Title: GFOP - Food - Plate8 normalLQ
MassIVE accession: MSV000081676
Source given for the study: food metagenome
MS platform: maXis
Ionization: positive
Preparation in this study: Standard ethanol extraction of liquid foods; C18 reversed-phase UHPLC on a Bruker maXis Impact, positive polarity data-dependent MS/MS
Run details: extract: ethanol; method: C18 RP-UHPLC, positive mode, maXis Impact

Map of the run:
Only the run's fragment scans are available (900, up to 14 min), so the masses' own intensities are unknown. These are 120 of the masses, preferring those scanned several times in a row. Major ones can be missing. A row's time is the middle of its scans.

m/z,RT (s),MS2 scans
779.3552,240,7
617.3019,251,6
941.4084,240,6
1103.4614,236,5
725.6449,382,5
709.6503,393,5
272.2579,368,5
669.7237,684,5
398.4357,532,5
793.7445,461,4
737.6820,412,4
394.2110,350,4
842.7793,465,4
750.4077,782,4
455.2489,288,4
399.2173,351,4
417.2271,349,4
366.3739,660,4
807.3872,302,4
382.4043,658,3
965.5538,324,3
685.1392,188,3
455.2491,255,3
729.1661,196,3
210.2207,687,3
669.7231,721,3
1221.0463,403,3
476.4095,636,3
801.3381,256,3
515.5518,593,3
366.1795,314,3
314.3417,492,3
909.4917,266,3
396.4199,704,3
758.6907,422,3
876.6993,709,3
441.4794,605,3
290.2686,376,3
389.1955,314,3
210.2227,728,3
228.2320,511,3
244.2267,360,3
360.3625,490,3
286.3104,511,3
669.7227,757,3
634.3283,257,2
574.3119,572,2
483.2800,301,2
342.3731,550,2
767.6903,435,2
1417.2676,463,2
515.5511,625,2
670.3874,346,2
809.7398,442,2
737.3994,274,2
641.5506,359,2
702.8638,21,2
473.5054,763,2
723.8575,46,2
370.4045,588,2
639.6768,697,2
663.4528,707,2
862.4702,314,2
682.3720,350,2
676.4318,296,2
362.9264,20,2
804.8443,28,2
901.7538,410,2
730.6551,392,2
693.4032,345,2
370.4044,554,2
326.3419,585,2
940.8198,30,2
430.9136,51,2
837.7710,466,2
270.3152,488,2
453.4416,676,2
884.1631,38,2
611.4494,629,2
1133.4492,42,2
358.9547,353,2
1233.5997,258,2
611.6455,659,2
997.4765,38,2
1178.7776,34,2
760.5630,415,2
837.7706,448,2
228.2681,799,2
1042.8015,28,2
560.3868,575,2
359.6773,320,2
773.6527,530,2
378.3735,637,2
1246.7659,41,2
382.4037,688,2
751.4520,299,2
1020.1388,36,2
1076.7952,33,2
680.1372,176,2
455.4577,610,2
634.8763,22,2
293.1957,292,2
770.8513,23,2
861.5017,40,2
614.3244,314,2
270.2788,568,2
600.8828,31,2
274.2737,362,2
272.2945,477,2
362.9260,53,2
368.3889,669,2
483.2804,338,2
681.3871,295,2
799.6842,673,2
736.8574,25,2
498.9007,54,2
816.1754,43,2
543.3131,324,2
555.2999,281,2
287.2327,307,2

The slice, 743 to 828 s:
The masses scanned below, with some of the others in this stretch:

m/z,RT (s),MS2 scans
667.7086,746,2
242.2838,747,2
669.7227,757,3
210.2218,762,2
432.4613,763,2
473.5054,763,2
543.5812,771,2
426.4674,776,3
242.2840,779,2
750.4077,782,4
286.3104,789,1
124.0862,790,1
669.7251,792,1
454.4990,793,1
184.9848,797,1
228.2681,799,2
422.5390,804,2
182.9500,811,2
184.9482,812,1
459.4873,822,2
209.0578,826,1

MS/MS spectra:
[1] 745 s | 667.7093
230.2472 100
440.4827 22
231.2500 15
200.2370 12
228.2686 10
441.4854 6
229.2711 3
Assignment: Candidate ion formulas, none certain: C43H91N2O2+, score 0.65. Assuming C43H91N2O2+: assigned product ions: 440.4827 C29H62NO+, 230.2472 C14H32NO+, 228.2686 C15H34N+, 200.2370 C13H30N+.

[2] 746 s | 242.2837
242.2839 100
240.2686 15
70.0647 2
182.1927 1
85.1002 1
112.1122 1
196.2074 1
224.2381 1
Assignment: Ion formula C16H36N+; adduct and structure open.

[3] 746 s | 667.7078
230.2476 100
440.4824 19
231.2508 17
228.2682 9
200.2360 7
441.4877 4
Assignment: Candidate ion formulas, none certain: C43H91N2O2+, score 0.83. Assuming C43H91N2O2+: fragments: 440.4824 C29H62NO+, 230.2476 C14H32NO+, 228.2682 C15H34N+, 200.2360 C13H30N+.

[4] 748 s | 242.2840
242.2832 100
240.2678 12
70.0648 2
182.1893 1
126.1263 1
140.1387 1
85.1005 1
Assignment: Ion formula C16H36N+; adduct and structure open.

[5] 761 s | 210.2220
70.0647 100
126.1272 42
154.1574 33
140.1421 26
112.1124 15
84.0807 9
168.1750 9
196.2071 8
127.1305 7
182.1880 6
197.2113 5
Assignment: Ion formula C14H28N+; adduct and structure open. (p = 1.00).
Assigned peaks: m/z 154.1574 C10H20N+ | m/z 140.1421 C9H18N+ | m/z 126.1272 C8H16N+ | m/z 112.1124 C7H14N+ | m/z 84.0807 C5H10N+ | m/z 70.0647 C4H8N+

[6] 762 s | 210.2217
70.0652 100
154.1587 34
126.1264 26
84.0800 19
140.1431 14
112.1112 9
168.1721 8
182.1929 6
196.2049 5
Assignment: Ion formula probably C14H28N+. (p = 0.84).
Assigned peaks: m/z 196.2049 C13H26N+ | m/z 154.1587 C10H20N+ | m/z 140.1431 C9H18N+ | m/z 126.1264 C8H16N+ | m/z 112.1112 C7H14N+ | m/z 84.0800 C5H10N+ | m/z 70.0652 C4H8N+

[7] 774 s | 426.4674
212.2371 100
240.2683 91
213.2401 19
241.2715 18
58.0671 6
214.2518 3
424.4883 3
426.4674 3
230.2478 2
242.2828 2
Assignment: Ion formula C28H60NO+; adduct and structure open. (p = 0.99).
Assigned peaks: m/z 426.4674 precursor | m/z 240.2683 C16H34N+ | m/z 212.2371 C14H30N+

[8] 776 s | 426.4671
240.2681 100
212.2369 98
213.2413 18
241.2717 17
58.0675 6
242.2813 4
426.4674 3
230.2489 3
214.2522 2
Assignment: Ion formula C28H60NO+; adduct and structure open. (p = 0.99).
Assigned peaks: m/z 426.4674 precursor | m/z 240.2681 C16H34N+ | m/z 212.2369 C14H30N+

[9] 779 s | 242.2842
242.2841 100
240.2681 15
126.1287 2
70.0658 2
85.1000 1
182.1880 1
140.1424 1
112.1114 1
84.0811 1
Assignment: Ion formula C16H36N+; adduct and structure open.

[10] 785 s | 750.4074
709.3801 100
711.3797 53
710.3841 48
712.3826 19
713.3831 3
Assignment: Candidate ion formulas, none certain: C39H60NO13+, score 0.25.

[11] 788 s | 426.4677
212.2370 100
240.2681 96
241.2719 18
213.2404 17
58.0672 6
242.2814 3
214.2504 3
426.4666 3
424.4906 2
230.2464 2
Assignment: Ion formula C28H60NO+; adduct and structure open. (p = 0.99).
Assigned peaks: m/z 426.4666 precursor | m/z 240.2681 C16H34N+ | m/z 212.2370 C14H30N+

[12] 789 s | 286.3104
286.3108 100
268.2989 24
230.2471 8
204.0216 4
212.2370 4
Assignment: A weak lead: SPB 18:0;O, C18H39NO, [M+H]+. (p = 0.55).
Assigned peaks: m/z 286.3108 precursor | m/z 268.2989 C18H38N+ | m/z 230.2471 C14H32NO+ | m/z 212.2370 C14H30N+

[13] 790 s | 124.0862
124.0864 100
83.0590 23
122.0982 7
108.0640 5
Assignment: Ion formula C6H10N3+; adduct and structure open. A better scan would help confirm this. (p = 0.96).
Assigned peaks: m/z 124.0864 precursor | m/z 83.0590 C4H7N2+

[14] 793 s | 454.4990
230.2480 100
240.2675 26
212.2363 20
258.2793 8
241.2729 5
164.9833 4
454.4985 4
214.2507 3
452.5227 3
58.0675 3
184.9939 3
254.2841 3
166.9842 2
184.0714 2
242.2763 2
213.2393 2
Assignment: Ion formula C30H64NO+; adduct and structure open. (p = 1.00).
Assigned peaks: m/z 454.4985 precursor | m/z 258.2793 C16H36NO+ | m/z 240.2675 C16H34N+ | m/z 230.2480 C14H32NO+ | m/z 212.2363 C14H30N+

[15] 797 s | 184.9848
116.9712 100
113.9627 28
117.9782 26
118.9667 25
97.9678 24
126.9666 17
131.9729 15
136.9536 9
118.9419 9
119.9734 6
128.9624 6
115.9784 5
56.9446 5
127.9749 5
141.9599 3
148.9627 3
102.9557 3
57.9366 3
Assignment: Likely inorganic or metal-containing ion. (p = 0.80)

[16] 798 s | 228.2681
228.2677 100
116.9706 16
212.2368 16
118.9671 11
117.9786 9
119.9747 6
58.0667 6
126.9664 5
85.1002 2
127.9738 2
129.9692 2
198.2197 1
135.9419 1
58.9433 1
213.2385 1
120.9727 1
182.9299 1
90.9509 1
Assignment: Likely inorganic or metal-containing ion. (p = 0.80)

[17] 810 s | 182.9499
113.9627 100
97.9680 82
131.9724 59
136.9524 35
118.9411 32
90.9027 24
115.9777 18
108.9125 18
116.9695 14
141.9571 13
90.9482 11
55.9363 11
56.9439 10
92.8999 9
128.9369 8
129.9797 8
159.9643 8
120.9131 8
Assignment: Likely inorganic or metal-containing ion. (p = 0.80)

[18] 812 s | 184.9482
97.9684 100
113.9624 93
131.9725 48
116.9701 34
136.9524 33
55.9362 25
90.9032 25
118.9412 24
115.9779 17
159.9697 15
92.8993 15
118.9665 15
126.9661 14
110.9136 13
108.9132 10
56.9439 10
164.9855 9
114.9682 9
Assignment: Likely inorganic or metal-containing ion. (p = 0.80)

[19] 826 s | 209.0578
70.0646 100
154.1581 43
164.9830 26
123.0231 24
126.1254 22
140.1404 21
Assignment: By mass alone: 70.0646 C4H8N+. Possible markers: 70.0646 (proline immonium).

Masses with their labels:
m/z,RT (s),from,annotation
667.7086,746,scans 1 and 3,unlabelled
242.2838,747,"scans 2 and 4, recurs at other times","probably C16H36N+ (perhaps background, or a peak's tail)"
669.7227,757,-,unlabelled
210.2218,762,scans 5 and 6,C14H28N+
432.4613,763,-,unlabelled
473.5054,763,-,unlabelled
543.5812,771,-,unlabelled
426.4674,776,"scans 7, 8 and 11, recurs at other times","C28H60NO+ (perhaps background, or a peak's tail)"
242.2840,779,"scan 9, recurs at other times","probably C16H36N+ (perhaps background, or a peak's tail)"
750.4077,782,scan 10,unlabelled
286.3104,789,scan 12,"tentatively SPB 18:0;O, C18H39NO [M+H]+"
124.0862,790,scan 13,probably C6H10N3+
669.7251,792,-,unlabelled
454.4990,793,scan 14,C30H64NO+
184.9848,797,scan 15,probably an inorganic or metal-containing ion
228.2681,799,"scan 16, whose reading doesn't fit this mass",unlabelled
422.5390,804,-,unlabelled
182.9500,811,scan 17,probably an inorganic or metal-containing ion
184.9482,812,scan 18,probably an inorganic or metal-containing ion
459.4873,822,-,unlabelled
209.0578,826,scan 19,unlabelled